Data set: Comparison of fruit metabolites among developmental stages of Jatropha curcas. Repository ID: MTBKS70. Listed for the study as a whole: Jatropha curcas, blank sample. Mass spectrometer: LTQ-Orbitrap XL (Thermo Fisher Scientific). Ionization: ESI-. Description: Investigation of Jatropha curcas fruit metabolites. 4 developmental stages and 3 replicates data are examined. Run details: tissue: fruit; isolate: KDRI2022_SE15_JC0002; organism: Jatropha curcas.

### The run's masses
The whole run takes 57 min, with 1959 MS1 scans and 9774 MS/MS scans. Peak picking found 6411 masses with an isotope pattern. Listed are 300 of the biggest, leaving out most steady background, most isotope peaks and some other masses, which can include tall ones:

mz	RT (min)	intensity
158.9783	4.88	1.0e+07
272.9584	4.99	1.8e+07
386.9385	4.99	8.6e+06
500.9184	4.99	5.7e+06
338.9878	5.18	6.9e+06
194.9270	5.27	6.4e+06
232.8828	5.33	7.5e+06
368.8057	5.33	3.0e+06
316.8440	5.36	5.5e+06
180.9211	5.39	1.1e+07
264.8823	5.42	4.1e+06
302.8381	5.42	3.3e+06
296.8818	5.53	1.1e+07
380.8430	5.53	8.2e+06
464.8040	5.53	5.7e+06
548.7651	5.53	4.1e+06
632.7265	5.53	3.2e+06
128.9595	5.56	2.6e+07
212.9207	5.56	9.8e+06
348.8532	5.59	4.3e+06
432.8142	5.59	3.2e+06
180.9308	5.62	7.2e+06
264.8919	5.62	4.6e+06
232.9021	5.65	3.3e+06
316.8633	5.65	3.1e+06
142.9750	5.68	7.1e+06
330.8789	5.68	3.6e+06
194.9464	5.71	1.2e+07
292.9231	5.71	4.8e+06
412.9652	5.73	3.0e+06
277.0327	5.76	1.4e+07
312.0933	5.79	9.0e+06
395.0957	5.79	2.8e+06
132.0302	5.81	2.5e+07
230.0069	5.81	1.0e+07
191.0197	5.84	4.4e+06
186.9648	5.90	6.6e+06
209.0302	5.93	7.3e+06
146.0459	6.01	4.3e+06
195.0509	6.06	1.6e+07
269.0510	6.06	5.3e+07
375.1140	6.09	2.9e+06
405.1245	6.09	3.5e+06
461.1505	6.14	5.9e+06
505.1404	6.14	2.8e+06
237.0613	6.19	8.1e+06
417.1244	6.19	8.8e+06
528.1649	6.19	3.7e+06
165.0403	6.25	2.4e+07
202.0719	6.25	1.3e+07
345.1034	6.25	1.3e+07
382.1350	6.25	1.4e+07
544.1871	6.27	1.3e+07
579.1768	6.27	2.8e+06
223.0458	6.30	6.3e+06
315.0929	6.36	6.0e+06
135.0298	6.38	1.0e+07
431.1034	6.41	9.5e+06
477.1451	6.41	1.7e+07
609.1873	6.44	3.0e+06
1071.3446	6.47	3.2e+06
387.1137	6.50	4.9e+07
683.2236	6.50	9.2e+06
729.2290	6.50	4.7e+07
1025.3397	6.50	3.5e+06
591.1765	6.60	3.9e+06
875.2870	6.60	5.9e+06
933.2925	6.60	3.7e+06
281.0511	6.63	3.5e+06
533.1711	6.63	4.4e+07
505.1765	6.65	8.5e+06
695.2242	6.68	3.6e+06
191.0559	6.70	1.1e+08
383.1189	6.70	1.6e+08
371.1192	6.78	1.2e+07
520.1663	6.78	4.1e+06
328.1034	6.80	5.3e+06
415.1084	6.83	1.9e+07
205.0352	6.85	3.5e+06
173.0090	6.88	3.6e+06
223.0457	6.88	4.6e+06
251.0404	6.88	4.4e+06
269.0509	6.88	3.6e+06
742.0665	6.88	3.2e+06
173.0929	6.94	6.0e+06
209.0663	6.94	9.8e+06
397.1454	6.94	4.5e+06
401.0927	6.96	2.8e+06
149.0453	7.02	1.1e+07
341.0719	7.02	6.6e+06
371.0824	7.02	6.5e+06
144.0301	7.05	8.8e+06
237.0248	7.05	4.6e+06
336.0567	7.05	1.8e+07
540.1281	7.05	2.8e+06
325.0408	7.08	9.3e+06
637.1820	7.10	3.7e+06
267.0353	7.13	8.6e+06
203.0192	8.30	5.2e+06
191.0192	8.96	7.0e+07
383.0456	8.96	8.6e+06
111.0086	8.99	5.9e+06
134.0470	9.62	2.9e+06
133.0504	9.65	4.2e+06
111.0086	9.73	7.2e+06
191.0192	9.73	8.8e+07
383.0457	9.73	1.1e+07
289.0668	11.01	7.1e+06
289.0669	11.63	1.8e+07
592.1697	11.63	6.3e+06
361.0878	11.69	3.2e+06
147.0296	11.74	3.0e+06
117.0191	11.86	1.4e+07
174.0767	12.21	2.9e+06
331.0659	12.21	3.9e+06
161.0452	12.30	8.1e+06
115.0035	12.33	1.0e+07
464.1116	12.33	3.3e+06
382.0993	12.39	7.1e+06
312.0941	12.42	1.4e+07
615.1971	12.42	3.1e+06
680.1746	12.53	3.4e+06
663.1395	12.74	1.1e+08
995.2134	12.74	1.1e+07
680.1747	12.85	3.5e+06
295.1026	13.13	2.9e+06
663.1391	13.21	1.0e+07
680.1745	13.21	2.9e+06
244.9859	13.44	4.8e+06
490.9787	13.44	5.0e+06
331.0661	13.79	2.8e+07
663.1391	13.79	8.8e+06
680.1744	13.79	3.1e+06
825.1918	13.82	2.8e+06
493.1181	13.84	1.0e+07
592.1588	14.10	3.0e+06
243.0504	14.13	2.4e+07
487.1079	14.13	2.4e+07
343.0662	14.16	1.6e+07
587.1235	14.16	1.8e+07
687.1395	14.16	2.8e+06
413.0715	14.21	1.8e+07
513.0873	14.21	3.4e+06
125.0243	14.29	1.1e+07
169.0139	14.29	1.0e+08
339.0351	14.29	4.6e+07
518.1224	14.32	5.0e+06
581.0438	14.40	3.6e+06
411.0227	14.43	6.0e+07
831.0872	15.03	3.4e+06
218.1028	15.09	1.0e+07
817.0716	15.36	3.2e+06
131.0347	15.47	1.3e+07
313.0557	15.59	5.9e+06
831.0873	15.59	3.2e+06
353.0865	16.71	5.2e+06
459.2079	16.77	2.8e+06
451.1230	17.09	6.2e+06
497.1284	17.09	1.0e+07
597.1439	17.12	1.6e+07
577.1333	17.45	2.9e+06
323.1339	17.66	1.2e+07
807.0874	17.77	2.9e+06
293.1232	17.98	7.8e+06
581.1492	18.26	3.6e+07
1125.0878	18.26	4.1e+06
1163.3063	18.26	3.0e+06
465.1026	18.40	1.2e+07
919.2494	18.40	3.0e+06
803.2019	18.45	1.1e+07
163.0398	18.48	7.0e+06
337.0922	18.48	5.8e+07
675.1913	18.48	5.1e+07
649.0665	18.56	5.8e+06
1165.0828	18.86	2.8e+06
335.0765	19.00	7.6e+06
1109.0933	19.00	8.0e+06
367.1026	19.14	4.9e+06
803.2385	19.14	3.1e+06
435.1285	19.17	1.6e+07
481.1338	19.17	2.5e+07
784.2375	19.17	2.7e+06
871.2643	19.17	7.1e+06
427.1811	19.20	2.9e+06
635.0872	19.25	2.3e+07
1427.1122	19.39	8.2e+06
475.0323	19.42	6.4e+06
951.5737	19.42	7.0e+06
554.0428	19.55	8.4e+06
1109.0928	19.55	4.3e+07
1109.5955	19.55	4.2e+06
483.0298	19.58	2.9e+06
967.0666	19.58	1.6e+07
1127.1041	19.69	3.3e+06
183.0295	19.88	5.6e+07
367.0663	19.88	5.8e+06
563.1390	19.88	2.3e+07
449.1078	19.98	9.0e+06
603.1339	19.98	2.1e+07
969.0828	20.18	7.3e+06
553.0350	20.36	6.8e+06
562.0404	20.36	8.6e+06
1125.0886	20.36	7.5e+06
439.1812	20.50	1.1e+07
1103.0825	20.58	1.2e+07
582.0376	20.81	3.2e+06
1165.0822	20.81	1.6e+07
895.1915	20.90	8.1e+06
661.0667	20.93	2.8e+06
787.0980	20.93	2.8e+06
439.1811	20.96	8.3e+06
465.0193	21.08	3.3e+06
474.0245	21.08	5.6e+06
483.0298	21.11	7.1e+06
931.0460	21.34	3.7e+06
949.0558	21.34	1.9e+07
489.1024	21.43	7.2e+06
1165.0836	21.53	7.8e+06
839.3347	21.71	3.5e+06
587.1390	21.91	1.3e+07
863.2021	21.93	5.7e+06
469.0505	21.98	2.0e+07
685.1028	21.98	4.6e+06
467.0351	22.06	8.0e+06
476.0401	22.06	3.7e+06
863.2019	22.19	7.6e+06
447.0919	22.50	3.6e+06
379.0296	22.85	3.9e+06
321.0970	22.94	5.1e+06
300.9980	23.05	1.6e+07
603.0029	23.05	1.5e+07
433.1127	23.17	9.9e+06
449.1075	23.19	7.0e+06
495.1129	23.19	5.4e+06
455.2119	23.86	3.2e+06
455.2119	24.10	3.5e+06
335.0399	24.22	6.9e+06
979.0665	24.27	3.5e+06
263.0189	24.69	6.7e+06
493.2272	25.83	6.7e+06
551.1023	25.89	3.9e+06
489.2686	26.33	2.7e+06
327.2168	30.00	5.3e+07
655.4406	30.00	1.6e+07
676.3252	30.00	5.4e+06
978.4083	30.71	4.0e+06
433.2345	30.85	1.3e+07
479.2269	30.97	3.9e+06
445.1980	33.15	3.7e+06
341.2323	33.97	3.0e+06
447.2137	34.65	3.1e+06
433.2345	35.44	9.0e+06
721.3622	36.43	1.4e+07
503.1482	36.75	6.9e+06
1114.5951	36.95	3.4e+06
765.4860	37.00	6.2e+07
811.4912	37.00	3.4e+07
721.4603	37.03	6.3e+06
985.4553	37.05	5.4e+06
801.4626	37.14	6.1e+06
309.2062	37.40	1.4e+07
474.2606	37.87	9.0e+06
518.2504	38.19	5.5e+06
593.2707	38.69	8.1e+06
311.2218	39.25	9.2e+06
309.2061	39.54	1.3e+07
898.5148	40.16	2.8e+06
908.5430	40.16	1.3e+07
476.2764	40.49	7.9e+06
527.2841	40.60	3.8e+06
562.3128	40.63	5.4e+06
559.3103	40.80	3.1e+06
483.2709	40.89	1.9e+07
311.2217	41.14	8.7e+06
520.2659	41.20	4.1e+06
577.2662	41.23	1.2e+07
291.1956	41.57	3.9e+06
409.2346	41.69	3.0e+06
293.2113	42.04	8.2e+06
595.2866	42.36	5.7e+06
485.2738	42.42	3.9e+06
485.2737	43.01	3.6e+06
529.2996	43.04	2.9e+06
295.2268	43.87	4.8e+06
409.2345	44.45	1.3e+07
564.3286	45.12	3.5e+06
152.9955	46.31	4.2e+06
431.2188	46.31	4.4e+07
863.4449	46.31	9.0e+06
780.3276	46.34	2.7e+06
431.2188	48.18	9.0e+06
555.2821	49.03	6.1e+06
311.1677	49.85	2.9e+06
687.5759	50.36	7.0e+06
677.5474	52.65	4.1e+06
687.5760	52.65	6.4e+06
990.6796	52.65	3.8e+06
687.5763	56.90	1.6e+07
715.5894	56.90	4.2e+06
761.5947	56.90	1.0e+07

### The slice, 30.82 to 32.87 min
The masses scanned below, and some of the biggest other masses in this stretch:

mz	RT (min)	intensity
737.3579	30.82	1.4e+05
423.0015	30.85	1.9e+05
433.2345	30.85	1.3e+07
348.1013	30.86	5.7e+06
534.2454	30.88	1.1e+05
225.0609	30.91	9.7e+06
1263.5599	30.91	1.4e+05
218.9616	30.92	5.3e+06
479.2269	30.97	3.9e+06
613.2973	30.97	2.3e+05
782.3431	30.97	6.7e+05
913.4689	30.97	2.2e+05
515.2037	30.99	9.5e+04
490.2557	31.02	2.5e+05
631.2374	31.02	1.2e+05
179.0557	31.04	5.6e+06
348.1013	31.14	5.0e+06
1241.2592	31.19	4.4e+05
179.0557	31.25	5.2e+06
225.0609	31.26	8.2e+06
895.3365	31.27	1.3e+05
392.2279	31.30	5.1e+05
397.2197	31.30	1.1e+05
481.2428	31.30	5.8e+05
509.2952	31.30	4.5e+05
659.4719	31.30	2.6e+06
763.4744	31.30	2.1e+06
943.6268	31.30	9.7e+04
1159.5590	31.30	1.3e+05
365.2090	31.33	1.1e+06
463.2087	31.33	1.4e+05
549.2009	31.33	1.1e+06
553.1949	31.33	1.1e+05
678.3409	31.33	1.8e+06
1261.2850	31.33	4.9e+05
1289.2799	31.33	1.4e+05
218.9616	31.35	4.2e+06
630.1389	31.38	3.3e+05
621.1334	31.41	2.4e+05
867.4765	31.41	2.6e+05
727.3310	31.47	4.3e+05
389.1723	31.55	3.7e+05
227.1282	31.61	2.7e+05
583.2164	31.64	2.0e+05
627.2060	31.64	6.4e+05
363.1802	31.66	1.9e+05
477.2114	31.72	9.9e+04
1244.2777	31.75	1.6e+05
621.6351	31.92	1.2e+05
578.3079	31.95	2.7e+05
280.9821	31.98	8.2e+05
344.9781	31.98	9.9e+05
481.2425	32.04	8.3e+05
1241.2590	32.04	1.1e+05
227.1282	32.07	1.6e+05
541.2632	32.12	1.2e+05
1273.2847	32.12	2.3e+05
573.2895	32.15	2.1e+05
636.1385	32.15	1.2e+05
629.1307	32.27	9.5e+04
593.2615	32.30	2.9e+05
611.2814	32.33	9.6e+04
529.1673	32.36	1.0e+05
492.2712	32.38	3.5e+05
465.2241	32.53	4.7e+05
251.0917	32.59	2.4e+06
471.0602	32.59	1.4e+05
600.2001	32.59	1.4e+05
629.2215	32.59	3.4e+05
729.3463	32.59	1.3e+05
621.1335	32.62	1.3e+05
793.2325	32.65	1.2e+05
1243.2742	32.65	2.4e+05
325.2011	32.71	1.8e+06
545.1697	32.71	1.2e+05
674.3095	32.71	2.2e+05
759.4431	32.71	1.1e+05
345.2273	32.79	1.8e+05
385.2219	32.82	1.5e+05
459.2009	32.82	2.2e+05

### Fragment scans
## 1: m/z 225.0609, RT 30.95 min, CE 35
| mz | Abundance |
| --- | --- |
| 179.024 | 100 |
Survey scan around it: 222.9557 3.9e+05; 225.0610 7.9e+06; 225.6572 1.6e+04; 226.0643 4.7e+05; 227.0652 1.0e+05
Best ion formula, uncertain: C7H13O8-. A better scan would help confirm this. Some main peaks are unassigned, so the spectrum may be mixed.

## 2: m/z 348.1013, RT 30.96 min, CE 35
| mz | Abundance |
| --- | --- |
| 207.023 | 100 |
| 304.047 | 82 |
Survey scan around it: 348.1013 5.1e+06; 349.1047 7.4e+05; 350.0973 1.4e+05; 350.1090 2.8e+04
[M-H]- of C16H19N3O4S; a weak lead is Ampicillin, CC1(C)SC2C(NC(=O)C(N)c3ccccc3)C(=O)N2C1C(=O)O or something close to it. A better scan would help confirm this. (p = 0.54).
Peak formulas, by exact mass: 207.023 C9H7N2O2S- (C7H11NO2 lost)

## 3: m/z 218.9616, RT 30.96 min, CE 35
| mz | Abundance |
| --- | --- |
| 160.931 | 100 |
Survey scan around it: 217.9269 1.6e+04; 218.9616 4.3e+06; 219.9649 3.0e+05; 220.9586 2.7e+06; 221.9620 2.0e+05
Best ion formula, uncertain: C8H5Cl2O3-. A better scan would help confirm this. Some main peaks are unassigned, so the spectrum may be mixed.

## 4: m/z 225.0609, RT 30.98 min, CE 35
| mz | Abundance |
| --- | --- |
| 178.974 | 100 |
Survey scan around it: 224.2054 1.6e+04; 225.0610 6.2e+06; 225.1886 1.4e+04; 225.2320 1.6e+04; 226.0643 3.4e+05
Best ion formula, uncertain: C7H13O8-. A better scan would help confirm this. Some main peaks are unassigned, so the spectrum may be mixed.

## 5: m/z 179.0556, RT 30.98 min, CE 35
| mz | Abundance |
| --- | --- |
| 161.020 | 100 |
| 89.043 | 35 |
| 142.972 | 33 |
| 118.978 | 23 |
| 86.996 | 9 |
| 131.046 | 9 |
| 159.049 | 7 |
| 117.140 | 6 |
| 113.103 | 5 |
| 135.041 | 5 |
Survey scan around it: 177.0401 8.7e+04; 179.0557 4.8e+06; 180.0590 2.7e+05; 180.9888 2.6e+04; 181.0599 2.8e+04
Best ion formula, uncertain: C6H11O6-. This ion alone may not settle the call. Some main peaks are unassigned, so the spectrum may be mixed.

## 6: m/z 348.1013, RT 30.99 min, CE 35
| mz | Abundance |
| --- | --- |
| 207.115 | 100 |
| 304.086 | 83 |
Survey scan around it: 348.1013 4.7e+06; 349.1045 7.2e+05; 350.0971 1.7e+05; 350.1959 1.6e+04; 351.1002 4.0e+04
[M-H]- of C16H19N3O4S; a weak lead is Ampicillin, CC1(C)SC2C(NC(=O)C(N)c3ccccc3)C(=O)N2C1C(=O)O or something close to it. A better scan would help confirm this. (p = 0.54).
Peak formulas, by exact mass: 207.115 C11H15N2O2- (C5H3NO2S lost)

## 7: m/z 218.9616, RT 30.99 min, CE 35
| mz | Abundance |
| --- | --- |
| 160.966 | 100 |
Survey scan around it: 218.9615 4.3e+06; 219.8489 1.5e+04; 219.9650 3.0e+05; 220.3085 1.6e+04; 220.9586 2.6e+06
The ion is C8H5Cl2O3-. A better scan would help confirm this. Some main peaks are unassigned, so the spectrum may be mixed.

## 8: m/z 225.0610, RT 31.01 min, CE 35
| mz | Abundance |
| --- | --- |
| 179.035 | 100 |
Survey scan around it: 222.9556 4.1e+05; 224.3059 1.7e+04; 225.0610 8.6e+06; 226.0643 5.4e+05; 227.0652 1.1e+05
Best ion formula, uncertain: C7H13O8-. Some main peaks are unassigned, so the spectrum may be mixed.

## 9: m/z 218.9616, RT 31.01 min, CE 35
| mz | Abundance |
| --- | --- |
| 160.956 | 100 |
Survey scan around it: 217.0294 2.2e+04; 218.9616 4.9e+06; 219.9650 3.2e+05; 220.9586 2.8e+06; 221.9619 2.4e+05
The ion is C8H5Cl2O3-. (p = 0.96).
Peak formulas, by exact mass: 160.956 C6H3Cl2O- (C2H2O2 lost)

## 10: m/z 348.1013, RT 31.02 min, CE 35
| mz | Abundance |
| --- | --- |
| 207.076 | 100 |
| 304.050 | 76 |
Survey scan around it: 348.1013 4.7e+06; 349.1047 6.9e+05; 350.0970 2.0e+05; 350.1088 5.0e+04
[M-H]- of C16H19N3O4S; a weak lead is Ampicillin, CC1(C)SC2C(NC(=O)C(N)c3ccccc3)C(=O)N2C1C(=O)O or something close to it. A better scan would help confirm this. (p = 0.54).
Peak formulas, by exact mass: 207.076 C10H11N2O3- (C6H7NOS lost)

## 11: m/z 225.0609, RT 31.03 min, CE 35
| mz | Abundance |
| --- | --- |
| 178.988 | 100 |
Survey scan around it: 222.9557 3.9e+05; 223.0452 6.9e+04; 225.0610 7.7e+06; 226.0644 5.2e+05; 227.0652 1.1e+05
Best ion formula, uncertain: C7H13O8-. A better scan would help confirm this. Some main peaks are unassigned, so the spectrum may be mixed.

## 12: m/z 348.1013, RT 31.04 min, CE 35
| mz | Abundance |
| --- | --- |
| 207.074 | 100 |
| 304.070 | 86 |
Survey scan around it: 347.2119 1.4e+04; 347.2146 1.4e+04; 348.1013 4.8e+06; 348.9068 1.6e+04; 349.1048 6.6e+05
[M-H]- of C16H19N3O4S; a weak lead is Ampicillin, CC1(C)SC2C(NC(=O)C(N)c3ccccc3)C(=O)N2C1C(=O)O or something close to it. A better scan would help confirm this. (p = 0.54)

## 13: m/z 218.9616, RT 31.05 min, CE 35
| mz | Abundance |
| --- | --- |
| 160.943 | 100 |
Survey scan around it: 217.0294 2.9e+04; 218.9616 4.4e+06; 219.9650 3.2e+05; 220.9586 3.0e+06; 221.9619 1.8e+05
Best ion formula, uncertain: C8H5Cl2O3-. A better scan would help confirm this. Some main peaks are unassigned, so the spectrum may be mixed.

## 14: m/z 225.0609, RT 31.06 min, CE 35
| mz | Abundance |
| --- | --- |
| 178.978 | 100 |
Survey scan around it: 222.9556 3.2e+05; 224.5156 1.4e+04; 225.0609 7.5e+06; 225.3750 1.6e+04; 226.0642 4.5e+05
Best ion formula, uncertain: C7H13O8-. A better scan would help confirm this. Some main peaks are unassigned, so the spectrum may be mixed.

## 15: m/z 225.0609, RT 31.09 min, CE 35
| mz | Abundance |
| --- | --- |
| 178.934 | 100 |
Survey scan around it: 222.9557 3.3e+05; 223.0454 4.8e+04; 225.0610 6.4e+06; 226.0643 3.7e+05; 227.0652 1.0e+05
Best ion formula, uncertain: C7H13O8-. This ion alone may not settle the call. Some main peaks are unassigned, so the spectrum may be mixed.

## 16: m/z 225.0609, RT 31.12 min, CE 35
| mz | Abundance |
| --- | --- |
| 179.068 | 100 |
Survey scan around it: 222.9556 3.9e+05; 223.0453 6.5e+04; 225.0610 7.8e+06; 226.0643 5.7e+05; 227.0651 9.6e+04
Best ion formula, uncertain: C7H13O8-. This ion alone may not settle the call. Some main peaks are unassigned, so the spectrum may be mixed.

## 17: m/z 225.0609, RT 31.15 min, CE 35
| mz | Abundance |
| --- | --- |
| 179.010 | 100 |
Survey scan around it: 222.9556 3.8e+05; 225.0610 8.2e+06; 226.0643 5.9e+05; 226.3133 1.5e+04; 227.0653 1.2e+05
Best ion formula, uncertain: C7H13O8-. This ion alone may not settle the call. Some main peaks are unassigned, so the spectrum may be mixed.

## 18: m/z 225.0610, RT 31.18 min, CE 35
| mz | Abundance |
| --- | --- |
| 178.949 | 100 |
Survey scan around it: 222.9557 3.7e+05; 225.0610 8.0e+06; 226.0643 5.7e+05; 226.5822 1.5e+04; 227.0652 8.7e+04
Best ion formula, uncertain: C7H13O8-. This ion alone may not settle the call. Some main peaks are unassigned, so the spectrum may be mixed.

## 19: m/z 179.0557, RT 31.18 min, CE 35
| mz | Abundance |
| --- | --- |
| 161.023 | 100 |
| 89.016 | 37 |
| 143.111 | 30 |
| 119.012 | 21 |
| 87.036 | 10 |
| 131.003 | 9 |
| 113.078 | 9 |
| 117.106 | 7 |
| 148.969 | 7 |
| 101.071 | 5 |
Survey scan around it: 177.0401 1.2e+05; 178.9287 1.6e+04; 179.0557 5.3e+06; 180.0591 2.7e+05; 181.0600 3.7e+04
Best ion formula, uncertain: C6H11O6-. A better scan would help confirm this. Some main peaks are unassigned, so the spectrum may be mixed.

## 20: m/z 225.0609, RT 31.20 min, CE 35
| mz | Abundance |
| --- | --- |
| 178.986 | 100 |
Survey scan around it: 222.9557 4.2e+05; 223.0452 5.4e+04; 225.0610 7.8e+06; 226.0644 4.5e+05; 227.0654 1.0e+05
Best ion formula, uncertain: C7H13O8-. This ion alone may not settle the call. Some main peaks are unassigned, so the spectrum may be mixed.

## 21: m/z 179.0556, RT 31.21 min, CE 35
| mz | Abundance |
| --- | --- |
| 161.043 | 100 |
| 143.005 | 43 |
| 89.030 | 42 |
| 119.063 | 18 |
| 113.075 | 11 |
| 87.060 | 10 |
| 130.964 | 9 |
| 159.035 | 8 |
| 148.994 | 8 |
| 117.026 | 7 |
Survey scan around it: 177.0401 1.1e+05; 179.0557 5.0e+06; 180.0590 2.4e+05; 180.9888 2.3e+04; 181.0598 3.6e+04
Best ion formula, uncertain: C6H11O6-. A better scan would help confirm this. Some main peaks are unassigned, so the spectrum may be mixed.

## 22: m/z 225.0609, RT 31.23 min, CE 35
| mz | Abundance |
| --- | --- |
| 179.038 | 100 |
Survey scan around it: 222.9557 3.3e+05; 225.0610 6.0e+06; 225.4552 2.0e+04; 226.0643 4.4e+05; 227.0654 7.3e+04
Best ion formula, uncertain: C7H13O8-. This ion alone may not settle the call. Some main peaks are unassigned, so the spectrum may be mixed.

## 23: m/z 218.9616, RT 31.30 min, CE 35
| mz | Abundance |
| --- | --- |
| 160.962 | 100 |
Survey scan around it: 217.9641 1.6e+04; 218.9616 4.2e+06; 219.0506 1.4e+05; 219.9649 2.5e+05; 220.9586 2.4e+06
The ion is C8H5Cl2O3-. A better scan would help confirm this. Some main peaks are unassigned, so the spectrum may be mixed.

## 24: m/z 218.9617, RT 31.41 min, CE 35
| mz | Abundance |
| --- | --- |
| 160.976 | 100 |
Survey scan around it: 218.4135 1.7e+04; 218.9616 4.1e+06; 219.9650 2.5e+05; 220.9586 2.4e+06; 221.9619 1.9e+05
Best ion formula, uncertain: C8H5Cl2O3-. Some main peaks are unassigned, so the spectrum may be mixed.

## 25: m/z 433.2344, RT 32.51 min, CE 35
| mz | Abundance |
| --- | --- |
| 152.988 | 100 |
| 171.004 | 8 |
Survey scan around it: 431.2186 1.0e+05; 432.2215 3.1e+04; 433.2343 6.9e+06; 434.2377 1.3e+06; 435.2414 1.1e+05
Best ion formula, uncertain: C21H38O7P-. A better scan would help confirm this. Some main peaks are unassigned, so the spectrum may be mixed.

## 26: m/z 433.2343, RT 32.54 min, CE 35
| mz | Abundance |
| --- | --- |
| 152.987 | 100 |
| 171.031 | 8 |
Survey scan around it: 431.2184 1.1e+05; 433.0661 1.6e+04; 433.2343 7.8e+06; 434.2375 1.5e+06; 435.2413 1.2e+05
Best ion formula, uncertain: C21H38O7P-. A better scan would help confirm this. Some main peaks are unassigned, so the spectrum may be mixed.

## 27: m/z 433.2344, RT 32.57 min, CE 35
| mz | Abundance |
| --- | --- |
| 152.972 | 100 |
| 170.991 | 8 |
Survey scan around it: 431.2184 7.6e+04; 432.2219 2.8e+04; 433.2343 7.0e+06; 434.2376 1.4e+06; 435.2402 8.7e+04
Best ion formula, uncertain: C21H38O7P-. A better scan would help confirm this. Some main peaks are unassigned, so the spectrum may be mixed.

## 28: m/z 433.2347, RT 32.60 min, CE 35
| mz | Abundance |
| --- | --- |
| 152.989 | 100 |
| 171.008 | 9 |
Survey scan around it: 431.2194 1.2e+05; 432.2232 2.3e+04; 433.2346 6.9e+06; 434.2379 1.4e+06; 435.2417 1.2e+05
Tentatively the lipid LPA 18:2 (C21H39O7P, [M-H]-). A better scan would help confirm this. (p = 0.67)

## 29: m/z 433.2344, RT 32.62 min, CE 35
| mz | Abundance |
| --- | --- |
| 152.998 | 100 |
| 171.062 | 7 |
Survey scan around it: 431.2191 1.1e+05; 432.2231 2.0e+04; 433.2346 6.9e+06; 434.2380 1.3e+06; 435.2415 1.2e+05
Best ion formula, uncertain: C21H38O7P-. A better scan would help confirm this. Some main peaks are unassigned, so the spectrum may be mixed.

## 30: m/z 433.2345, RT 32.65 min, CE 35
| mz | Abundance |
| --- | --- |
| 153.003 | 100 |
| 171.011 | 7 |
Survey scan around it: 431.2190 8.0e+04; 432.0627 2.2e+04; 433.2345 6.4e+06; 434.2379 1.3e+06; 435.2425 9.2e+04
Best ion formula, uncertain: C21H38O7P-. A better scan would help confirm this.

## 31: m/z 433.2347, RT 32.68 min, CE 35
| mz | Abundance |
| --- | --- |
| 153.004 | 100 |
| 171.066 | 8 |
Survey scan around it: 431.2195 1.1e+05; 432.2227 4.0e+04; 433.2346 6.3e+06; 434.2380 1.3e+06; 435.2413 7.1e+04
Best ion formula, uncertain: C21H38O7P-. A better scan would help confirm this.

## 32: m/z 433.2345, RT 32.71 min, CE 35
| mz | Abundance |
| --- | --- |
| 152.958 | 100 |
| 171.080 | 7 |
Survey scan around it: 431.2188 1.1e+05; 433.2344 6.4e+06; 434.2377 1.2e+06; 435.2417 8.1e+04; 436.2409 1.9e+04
Tentatively the lipid LPA 18:2 (C21H39O7P, [M-H]-). A better scan would help confirm this. (p = 0.67).
Peak formulas, by exact mass: 152.958 C2H2O6P-; 171.080 C5H16O4P-

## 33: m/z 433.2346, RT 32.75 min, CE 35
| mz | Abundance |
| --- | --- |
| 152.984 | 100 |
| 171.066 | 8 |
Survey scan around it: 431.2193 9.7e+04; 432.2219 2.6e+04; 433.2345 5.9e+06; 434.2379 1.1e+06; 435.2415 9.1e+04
Best ion formula, uncertain: C21H38O7P-. A better scan would help confirm this.

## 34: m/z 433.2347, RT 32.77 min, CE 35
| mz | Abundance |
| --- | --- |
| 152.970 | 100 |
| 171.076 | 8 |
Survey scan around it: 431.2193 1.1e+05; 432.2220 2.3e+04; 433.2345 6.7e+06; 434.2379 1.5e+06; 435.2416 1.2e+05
Best ion formula, uncertain: C21H38O7P-. A better scan would help confirm this. Some main peaks are unassigned, so the spectrum may be mixed.

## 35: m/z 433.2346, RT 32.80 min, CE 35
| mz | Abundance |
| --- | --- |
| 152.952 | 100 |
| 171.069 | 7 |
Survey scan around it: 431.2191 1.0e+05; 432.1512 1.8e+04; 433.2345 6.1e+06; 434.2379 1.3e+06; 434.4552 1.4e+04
Best ion formula, uncertain: C21H38O7P-. A better scan would help confirm this. Some main peaks are unassigned, so the spectrum may be mixed.

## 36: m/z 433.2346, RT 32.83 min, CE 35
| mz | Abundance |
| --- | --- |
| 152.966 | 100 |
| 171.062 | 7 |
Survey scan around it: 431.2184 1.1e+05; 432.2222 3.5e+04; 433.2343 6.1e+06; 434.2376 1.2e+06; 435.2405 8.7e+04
Best ion formula, uncertain: C21H38O7P-. A better scan would help confirm this. Some main peaks are unassigned, so the spectrum may be mixed.

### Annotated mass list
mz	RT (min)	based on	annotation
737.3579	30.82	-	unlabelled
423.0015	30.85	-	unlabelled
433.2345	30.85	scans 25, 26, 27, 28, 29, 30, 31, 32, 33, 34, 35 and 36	tentatively LPA 18:2, C21H39O7P [M-H]-
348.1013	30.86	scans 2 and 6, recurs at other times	tentatively Ampicillin or an isomer, C16H19N3O4S [M-H]- (perhaps background, or a peak's tail)
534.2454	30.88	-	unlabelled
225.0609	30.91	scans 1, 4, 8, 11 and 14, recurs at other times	tentatively C7H13O8- (the spectrum may be mixed) (perhaps background, or a peak's tail)
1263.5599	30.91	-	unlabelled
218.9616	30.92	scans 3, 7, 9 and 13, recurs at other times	tentatively C8H5Cl2O3- (the spectrum may be mixed) (perhaps background, or a peak's tail)
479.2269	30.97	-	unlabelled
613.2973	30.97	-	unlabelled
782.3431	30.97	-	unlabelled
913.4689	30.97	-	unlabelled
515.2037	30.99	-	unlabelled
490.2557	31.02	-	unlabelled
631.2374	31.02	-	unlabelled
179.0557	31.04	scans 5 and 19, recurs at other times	tentatively C6H11O6- (the spectrum may be mixed) (perhaps background, or a peak's tail)
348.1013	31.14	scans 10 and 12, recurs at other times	tentatively Ampicillin or an isomer, C16H19N3O4S [M-H]- (perhaps background, or a peak's tail)
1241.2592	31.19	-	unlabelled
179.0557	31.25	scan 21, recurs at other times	tentatively C6H11O6- (the spectrum may be mixed) (perhaps background, or a peak's tail)
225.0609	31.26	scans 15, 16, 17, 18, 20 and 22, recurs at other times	tentatively C7H13O8- (the spectrum may be mixed) (perhaps background, or a peak's tail)
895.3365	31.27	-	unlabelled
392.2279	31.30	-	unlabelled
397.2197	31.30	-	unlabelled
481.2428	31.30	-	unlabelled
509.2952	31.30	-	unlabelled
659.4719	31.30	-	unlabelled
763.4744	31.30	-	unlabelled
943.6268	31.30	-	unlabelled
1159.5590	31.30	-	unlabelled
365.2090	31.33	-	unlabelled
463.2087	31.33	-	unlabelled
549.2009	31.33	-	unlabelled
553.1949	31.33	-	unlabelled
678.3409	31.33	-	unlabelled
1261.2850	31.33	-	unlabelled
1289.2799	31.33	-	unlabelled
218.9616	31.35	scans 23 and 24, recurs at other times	probably C8H5Cl2O3- (the spectrum may be mixed) (perhaps background, or a peak's tail)
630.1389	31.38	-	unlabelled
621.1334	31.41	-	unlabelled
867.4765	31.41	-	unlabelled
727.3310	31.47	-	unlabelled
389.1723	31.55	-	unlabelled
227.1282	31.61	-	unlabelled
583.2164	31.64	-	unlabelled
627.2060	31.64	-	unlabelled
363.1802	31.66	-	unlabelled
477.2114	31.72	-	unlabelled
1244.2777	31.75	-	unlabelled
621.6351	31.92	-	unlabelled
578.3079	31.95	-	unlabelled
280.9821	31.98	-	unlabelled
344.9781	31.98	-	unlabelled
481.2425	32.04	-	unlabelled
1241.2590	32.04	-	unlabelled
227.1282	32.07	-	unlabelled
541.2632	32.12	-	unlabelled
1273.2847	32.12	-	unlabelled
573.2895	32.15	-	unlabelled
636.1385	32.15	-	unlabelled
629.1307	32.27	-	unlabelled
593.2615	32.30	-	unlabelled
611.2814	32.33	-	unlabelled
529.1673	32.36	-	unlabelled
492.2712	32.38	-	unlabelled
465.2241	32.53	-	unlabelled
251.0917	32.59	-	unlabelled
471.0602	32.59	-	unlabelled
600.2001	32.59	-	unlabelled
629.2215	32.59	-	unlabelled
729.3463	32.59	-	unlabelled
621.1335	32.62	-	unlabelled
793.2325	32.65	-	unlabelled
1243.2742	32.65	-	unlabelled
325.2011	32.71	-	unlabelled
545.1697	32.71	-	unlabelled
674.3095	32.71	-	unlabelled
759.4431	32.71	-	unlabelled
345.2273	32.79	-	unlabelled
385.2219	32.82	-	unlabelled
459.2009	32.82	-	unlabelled